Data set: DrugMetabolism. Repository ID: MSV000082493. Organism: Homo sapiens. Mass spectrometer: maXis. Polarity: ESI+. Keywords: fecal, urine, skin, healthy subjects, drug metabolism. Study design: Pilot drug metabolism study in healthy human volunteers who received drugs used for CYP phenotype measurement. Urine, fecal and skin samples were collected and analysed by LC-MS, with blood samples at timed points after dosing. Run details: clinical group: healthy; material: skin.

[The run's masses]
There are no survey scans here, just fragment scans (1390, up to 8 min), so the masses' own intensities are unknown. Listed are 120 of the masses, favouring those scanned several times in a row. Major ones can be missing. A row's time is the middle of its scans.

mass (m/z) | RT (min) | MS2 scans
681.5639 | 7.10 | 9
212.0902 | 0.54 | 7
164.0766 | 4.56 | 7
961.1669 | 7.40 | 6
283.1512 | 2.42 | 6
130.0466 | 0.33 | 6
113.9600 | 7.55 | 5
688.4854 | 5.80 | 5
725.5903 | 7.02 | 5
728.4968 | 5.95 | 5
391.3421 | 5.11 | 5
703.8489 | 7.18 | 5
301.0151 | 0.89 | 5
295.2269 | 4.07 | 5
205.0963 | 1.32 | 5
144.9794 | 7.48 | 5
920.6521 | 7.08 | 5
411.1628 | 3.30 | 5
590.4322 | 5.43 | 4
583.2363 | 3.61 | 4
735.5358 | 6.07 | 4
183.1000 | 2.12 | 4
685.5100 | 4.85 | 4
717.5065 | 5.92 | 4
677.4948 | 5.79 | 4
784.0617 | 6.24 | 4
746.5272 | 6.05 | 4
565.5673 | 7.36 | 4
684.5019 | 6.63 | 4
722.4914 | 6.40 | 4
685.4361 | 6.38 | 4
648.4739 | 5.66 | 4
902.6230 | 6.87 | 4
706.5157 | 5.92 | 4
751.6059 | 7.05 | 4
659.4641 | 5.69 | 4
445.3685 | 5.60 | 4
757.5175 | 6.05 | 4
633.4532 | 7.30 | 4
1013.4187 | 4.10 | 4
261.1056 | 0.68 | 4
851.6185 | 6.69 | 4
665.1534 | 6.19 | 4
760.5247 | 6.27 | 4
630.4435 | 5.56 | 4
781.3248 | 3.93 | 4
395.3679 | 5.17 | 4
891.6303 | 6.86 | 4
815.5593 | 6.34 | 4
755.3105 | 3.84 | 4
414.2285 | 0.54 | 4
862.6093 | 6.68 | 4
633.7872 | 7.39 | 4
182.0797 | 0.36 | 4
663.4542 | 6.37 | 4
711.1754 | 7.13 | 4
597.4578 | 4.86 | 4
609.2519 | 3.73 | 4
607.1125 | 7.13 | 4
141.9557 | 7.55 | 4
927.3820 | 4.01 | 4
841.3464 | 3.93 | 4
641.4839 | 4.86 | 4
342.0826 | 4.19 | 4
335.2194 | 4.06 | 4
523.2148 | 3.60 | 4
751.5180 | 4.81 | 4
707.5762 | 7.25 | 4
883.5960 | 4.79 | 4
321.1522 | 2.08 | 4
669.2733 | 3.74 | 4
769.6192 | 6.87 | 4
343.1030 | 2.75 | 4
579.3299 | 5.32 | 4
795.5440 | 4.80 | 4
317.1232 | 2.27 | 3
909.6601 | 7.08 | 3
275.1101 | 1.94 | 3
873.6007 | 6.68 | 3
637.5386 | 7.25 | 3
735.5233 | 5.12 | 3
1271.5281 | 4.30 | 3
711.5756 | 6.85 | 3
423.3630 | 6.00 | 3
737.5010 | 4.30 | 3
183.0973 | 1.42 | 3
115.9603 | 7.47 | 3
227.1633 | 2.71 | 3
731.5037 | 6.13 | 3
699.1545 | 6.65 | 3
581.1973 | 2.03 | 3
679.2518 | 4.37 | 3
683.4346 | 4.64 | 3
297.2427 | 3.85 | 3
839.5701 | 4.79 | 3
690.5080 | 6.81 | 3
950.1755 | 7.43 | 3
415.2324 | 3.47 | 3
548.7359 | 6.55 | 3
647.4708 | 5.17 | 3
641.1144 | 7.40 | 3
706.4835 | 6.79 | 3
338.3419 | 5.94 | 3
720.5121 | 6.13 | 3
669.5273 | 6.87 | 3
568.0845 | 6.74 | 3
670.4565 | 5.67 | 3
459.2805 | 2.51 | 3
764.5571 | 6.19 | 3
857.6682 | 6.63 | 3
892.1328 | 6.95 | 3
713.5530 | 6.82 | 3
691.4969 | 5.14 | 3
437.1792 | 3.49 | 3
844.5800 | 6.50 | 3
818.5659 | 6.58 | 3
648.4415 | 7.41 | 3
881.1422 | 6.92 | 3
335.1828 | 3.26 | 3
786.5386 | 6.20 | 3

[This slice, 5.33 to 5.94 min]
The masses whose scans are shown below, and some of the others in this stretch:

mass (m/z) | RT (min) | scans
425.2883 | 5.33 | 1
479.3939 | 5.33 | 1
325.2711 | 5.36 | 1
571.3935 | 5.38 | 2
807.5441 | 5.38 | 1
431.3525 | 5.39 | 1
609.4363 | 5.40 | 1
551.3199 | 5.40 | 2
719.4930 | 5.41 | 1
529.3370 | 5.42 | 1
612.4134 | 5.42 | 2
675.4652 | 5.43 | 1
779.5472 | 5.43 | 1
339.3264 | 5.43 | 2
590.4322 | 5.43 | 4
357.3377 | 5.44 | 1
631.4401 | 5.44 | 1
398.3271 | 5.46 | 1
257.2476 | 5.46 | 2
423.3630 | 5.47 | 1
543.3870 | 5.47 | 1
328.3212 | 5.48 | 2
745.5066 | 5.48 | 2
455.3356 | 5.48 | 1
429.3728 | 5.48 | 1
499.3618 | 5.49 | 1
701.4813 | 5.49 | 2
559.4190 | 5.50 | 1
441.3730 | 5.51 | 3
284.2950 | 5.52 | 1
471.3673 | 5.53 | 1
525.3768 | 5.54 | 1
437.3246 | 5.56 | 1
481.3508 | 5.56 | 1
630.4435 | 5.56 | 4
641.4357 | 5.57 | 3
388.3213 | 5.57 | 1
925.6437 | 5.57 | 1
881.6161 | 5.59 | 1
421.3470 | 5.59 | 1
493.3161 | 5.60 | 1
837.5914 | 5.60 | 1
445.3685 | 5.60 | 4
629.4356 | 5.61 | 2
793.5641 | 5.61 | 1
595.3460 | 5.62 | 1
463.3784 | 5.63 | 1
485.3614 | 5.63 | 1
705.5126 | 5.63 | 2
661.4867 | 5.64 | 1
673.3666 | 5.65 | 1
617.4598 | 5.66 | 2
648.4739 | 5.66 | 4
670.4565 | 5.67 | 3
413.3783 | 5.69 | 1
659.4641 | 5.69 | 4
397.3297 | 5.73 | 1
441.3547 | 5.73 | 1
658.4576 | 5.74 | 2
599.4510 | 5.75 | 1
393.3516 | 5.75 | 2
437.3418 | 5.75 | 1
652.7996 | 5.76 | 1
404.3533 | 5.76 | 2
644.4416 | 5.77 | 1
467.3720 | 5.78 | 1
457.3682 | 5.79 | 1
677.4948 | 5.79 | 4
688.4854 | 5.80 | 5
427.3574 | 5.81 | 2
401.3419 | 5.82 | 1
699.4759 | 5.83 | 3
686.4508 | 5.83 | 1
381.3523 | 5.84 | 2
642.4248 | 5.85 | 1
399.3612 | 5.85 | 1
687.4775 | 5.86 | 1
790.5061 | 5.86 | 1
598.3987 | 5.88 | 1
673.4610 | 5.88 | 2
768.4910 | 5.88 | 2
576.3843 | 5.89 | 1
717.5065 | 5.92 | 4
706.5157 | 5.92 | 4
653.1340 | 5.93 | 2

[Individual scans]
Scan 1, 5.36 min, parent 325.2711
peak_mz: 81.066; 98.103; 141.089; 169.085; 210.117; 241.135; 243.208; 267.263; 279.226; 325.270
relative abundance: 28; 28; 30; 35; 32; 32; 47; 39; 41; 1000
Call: Ion formula C20H37O3+; adduct and structure open. A better scan would help confirm this.

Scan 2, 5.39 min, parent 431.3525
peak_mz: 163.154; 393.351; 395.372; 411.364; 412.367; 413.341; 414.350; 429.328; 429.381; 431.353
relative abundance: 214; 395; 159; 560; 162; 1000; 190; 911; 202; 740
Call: Best ion formula, uncertain: C28H47O3+. Much of the strong signal is not assigned to this ion.

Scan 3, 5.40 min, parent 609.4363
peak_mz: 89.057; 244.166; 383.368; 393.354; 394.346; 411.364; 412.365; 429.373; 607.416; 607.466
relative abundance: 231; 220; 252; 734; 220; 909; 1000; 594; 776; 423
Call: Best ion formula, uncertain: C35H61O8+.

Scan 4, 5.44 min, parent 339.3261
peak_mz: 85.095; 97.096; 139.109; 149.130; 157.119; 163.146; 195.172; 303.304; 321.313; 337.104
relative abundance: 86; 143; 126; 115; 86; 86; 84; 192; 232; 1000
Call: Best ion formula, uncertain: C22H43O2+. Much of the strong signal is not assigned to this ion.

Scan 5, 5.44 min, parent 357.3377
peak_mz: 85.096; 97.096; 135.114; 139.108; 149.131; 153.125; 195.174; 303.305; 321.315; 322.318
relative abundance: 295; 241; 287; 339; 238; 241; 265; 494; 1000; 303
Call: Ion formula C22H45O3+; adduct and structure open. Another ion of the same compound would help confirm this. (p = 0.96).
Peaks: 149.131: C11H17+; 153.125: C10H17O+; 195.174: C13H23O+; 303.305: C22H39+; 321.315: C22H41O+

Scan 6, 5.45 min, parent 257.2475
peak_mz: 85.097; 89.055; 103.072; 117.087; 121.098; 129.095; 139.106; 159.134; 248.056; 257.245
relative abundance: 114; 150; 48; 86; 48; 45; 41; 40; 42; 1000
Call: Best ion formula, uncertain: C16H33O2+.

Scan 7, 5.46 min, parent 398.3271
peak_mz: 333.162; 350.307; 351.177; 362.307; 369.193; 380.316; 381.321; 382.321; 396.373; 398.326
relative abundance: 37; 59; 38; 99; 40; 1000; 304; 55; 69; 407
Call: Best ion formula, uncertain: C23H44NO4+. A better scan would help confirm this. (p = 0.80).
Peaks: 350.307: C22H40NO2+; 362.307: C23H40NO2+; 380.316: C23H42NO3+; 398.326: C23H44NO4+ precursor

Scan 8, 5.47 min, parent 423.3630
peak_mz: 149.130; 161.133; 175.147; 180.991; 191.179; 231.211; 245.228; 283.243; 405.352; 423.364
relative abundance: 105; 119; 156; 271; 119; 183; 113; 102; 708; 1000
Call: Best ion formula, uncertain: C30H47O+. (p = 0.79).
Peaks: 149.130: C11H17+; 161.133: C12H17+; 175.147: C13H19+; 191.179: C14H23+; 231.211: C17H27+; 245.228: C18H29+; 283.243: C21H31+; 405.352: C30H45+; 423.364: C30H47O+ precursor

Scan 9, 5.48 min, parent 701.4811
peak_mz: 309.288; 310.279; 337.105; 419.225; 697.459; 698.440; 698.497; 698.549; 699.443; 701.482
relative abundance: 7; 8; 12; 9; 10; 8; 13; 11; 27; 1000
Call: Best ion formula, uncertain: C36H70NaO11+. A better scan would help confirm this.

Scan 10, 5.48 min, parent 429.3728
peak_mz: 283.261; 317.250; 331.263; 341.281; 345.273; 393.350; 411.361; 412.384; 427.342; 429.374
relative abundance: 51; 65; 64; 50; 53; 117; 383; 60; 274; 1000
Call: Ion formula C29H49O2+; adduct and structure open.

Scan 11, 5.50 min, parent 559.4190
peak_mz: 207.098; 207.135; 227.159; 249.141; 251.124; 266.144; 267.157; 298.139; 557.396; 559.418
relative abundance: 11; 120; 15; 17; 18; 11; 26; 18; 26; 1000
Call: Likely formula C29H60O8 ([M+Na]+, ion C29H60NaO8+). Another ion of the same compound would help confirm this. (p = 0.86).
Peaks: 227.159: C11H24NaO3+; 559.418: C29H60NaO8+ precursor

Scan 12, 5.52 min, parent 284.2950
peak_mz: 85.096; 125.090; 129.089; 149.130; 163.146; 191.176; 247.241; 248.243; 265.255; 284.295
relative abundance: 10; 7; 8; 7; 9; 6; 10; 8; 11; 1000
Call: Best ion formula, uncertain: C18H38NO+.

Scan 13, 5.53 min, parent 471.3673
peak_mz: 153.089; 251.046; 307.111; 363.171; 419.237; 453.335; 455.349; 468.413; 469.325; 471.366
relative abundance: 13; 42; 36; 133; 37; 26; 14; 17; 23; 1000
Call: Ion formula C25H52NaO6+; adduct and structure open. Another ion of the same compound would help confirm this.

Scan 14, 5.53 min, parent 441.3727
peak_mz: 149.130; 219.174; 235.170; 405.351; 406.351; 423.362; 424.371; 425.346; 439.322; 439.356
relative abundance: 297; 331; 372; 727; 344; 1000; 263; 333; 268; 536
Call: Ion formula C30H49O2+; adduct and structure open.

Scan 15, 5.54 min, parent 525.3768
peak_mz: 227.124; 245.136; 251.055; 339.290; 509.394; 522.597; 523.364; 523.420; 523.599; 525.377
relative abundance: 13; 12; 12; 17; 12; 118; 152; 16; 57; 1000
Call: Ion formula C28H54NaO7+; adduct and structure open. A better scan would help confirm this.

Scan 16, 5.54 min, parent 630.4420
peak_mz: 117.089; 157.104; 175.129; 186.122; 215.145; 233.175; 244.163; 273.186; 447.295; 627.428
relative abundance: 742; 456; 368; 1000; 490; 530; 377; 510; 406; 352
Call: Best ion formula, uncertain: C36H60N3O6+. This spectrum alone may not be enough to confirm it. (p = 0.54).
Peaks: 186.122: C8H16N3O2+; 233.175: C12H25O4+; 244.163: C11H22N3O3+; 273.186: C18H25O2+

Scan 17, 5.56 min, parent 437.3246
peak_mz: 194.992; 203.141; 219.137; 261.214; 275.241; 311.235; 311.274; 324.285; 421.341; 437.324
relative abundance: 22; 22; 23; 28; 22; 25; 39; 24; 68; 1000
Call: Best ion formula, uncertain: C24H46NaO5+. Another ion of the same compound would help confirm this.

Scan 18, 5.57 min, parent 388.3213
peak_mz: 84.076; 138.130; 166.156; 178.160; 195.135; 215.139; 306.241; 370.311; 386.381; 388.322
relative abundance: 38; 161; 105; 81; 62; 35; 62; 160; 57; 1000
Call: Best ion formula, uncertain: C25H42NO2+.

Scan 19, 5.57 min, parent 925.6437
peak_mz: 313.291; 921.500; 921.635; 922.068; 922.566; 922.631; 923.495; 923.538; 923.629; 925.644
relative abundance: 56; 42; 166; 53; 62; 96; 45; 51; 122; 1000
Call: Best ion formula, uncertain: C46H94NaO16+. Another ion of the same compound would help confirm this.

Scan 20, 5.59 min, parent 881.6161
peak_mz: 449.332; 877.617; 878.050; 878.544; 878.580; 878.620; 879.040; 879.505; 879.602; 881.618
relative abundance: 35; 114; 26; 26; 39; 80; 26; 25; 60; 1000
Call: Best ion formula, uncertain: C44H90NaO15+. Another ion of the same compound would help confirm this.

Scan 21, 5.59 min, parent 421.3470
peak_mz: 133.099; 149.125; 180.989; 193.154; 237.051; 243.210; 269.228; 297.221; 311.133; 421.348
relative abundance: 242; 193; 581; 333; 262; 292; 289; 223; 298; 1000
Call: Best ion formula, uncertain: C30H45O+. A better scan would help confirm this.

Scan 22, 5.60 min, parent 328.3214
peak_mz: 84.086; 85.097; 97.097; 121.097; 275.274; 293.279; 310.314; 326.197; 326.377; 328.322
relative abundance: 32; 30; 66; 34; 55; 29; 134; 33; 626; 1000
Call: Best ion formula, uncertain: C20H42NO2+.

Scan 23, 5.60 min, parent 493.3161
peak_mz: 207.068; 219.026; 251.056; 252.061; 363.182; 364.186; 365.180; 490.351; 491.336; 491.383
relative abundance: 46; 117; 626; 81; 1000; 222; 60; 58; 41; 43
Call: Tentatively Sinapic acid, CCCCC(CC)COC(=O)C(=Cc1cc(OC)c(O)c(OC)c1)C(=O)OCC(CC)CCCC (C28H44O7, [M+H]+). (p = 0.52).
Peaks: 219.026: C11H7O5+; 251.056: C12H11O6+; 363.182: C20H27O6+
Chance of each structure for C28H44O7 [M+H]+: Sinapic acid, CCCCC(CC)COC(=O)C(=Cc1cc(OC)c(O)c(OC)c1)C(=O)OCC(CC)CCCC: 52%; CCCCCCCCOC(=O)C(=Cc1cc(OC)c(O)c(OC)c1)C(=O)OCCCCCCCC: 25%; something else: 23%

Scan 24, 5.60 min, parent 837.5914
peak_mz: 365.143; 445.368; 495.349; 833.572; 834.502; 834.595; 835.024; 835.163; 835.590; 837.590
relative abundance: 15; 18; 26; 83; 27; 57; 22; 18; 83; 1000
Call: Best ion formula, uncertain: C42H86NaO14+. Another ion of the same compound would help confirm this.

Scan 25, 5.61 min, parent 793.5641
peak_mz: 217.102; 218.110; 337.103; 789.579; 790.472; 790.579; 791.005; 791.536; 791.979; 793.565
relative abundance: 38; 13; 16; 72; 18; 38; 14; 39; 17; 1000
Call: Best ion formula, uncertain: C44H83NaO8P+. Another ion of the same compound would help confirm this.

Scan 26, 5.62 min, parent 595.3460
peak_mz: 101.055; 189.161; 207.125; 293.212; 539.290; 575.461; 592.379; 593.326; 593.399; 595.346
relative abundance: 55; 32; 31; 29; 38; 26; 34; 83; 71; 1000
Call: Best ion formula, uncertain: C30H52NaO10+. Another ion of the same compound would help confirm this.

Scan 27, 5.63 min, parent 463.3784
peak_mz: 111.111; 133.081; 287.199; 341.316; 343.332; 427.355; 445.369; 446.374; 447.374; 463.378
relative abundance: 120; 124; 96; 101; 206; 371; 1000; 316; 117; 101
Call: Best ion formula, uncertain: C29H51O4+. (p = 0.87).
Peaks: 341.316: C25H41+; 343.332: C25H43+; 427.355: C29H47O2+; 445.369: C29H49O3+; 463.378: C29H51O4+ precursor

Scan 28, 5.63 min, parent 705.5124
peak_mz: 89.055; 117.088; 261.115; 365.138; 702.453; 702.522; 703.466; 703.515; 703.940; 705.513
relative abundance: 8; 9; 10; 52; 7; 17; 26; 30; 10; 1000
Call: Best ion formula, uncertain: C36H74NaO11+. Another ion of the same compound would help confirm this.

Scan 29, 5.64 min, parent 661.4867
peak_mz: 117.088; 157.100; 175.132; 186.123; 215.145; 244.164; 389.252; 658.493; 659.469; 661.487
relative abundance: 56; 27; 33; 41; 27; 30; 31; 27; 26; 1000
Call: Likely formula C34H70O10 ([M+Na]+, ion C34H70NaO10+). (p = 0.87). Class: Organooxygen compounds. Another ion of the same compound would help confirm this.
Peaks: 175.132: C9H19O3+; 389.252: C18H38NaO7+; 661.487: C34H70NaO10+ precursor

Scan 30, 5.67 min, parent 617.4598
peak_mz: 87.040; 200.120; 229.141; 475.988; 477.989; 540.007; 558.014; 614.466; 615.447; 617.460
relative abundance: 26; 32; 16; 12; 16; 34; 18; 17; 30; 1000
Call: Best ion formula, uncertain: C32H66NaO9+. Another ion of the same compound would help confirm this.

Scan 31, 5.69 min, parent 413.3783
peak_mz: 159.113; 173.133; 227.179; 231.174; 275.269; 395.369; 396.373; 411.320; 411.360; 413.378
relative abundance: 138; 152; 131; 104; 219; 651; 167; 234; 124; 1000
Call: Ion formula C29H49O+; adduct and structure open. (p = 0.97).
Peaks: 173.133: C13H17+; 227.179: C17H23+; 231.174: C16H23O+; 275.269: C20H35+; 395.369: C29H47+; 413.378: C29H49O+ precursor

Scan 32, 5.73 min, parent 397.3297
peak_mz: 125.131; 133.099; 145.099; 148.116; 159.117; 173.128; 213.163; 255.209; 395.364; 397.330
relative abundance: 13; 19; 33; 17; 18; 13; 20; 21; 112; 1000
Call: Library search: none. No confident formula. Low-mass fragments fit 125.131 C9H17+.

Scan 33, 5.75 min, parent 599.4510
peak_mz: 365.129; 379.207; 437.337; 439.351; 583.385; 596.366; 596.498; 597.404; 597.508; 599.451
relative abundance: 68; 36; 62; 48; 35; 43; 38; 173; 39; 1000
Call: Best ion formula, uncertain: C32H64NaO8+. Another ion of the same compound would help confirm this.

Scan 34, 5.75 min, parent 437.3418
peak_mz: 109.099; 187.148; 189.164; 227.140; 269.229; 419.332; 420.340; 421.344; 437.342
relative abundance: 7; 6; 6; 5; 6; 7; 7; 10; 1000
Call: Best ion formula, uncertain: C30H45O2+. (p = 0.74).
Peaks: 109.099: C8H13+; 187.148: C14H19+; 189.164: C14H21+; 227.140: C16H19O+; 419.332: C30H43O+; 437.342: C30H45O2+ precursor

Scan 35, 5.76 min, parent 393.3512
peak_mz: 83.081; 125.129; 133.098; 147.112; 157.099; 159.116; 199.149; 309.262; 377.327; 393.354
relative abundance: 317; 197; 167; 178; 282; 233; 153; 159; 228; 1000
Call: Best ion formula, uncertain: C29H45+. Much of the strong signal is not assigned to this ion.

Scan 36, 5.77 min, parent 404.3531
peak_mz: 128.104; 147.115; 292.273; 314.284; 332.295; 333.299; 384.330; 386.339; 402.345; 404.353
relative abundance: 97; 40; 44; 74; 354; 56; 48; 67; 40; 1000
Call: Best ion formula, uncertain: C26H46NO2+. (p = 0.63).
Peaks: 147.115: C11H15+; 314.284: C22H36N+; 332.295: C22H38NO+; 386.339: C26H44NO+
Chance of each structure for C26H45NO2 [M+H]+: CC(O)(C1CCCCN1)C1CCC2C3CCC4CC(O)CCC4(C)C3CCC21C: 15%; CC(CCC(=O)N(C)C)C1CCC2C3CCC4CC(O)CCC4(C)C3CCC12C: 8%; something else: 77%

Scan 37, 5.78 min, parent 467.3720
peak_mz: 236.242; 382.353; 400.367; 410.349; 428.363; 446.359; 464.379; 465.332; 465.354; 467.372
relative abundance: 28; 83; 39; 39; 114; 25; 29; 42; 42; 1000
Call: Best ion formula, uncertain: C26H52NaO5+. Another ion of the same compound would help confirm this.

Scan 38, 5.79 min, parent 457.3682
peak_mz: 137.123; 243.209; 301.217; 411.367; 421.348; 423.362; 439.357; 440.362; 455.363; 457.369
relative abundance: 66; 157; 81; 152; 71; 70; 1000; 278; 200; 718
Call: Likely formula C30H48O3 ([M+H]+, ion C30H49O3+). (p = 0.75).
Peaks: 243.209: C18H27+; 301.217: C20H29O2+; 421.348: C30H45O+; 439.357: C30H47O2+

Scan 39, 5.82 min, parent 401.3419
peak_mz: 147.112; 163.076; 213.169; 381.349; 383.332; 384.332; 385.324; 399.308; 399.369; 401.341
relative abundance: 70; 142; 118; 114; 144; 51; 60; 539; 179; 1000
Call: Best ion formula, uncertain: C27H45O2+.

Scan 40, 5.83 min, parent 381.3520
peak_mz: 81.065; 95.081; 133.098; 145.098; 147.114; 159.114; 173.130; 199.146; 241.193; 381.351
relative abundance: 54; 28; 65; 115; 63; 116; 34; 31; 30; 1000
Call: Best ion formula, uncertain: C28H45+. A better scan would help confirm this.

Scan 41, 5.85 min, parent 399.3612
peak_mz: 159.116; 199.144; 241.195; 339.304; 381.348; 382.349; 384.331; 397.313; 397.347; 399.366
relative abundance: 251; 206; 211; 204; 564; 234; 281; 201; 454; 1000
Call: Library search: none. No confident formula. Precursor loses H2O to 381.348. Low-mass fragments fit 159.116 C12H15+.

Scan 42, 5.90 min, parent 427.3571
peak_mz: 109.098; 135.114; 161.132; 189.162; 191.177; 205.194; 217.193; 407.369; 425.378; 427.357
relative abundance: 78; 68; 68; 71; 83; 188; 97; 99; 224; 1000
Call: Likely formula C29H46O2 ([M+H]+, ion C29H47O2+).

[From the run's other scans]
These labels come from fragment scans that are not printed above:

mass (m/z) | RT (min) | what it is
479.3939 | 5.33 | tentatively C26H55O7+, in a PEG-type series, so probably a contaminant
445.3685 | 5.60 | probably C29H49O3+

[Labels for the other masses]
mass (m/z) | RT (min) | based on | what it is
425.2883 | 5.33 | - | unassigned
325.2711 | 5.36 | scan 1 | probably C20H37O3+
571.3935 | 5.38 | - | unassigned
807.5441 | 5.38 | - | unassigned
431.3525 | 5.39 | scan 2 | tentatively C28H47O3+ (the spectrum may be mixed)
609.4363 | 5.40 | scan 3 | tentatively C35H61O8+
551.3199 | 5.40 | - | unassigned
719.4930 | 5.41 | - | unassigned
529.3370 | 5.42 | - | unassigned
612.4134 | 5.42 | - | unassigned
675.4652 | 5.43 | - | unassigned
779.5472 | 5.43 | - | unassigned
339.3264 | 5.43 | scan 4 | tentatively C22H43O2+ (the spectrum may be mixed)
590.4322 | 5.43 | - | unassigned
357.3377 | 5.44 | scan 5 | probably C22H45O3+
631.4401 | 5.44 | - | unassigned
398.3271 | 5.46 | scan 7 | tentatively C23H44NO4+
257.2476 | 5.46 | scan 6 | tentatively C16H33O2+
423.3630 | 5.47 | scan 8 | tentatively C30H47O+
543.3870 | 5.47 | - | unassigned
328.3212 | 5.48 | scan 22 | tentatively C20H42NO2+
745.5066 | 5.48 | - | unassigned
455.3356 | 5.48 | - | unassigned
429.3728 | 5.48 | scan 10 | probably C29H49O2+
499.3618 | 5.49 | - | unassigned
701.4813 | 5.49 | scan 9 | tentatively C36H70NaO11+
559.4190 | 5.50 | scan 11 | probably C29H60O8 [M+Na]+
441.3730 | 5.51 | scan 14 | probably C30H49O2+
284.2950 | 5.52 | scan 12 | tentatively C18H38NO+
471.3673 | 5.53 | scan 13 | probably C25H52NaO6+
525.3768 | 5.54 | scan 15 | probably C28H54NaO7+
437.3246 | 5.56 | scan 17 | tentatively C24H46NaO5+
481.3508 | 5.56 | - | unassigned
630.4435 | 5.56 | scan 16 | tentatively C36H60N3O6+
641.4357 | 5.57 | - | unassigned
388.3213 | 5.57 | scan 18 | tentatively C25H42NO2+
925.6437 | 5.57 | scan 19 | tentatively C46H94NaO16+
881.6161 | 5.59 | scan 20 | tentatively C44H90NaO15+
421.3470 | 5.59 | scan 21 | tentatively C30H45O+
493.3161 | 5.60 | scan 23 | tentatively Sinapic acid, C28H44O7 [M+H]+, usually a lab contaminant
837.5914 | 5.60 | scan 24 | tentatively C42H86NaO14+
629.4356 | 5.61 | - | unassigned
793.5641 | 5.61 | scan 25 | tentatively C44H83NaO8P+
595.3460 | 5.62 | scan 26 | tentatively C30H52NaO10+
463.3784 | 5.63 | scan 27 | tentatively C29H51O4+
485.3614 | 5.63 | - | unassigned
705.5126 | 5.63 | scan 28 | tentatively C36H74NaO11+
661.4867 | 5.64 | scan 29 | probably C34H70O10 [M+Na]+
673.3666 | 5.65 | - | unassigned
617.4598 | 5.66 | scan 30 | tentatively C32H66NaO9+
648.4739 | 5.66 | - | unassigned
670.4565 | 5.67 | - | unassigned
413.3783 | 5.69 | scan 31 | C29H49O+
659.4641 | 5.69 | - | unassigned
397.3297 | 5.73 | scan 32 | unassigned
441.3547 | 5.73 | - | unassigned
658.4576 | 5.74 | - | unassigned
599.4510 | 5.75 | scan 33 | tentatively C32H64NaO8+
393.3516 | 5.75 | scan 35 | tentatively C29H45+ (the spectrum may be mixed)
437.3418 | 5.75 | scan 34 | tentatively C30H45O2+
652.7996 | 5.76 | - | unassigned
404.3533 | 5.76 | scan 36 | tentatively C26H46NO2+
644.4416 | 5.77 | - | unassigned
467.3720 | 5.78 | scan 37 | tentatively C26H52NaO5+
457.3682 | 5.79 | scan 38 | probably C30H48O3 [M+H]+
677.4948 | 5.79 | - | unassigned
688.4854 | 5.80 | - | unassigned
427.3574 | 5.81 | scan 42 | probably C29H46O2 [M+H]+
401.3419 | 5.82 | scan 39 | tentatively C27H45O2+
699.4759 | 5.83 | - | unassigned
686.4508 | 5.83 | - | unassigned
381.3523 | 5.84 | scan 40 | tentatively C28H45+
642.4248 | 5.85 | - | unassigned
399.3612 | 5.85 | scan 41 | unassigned
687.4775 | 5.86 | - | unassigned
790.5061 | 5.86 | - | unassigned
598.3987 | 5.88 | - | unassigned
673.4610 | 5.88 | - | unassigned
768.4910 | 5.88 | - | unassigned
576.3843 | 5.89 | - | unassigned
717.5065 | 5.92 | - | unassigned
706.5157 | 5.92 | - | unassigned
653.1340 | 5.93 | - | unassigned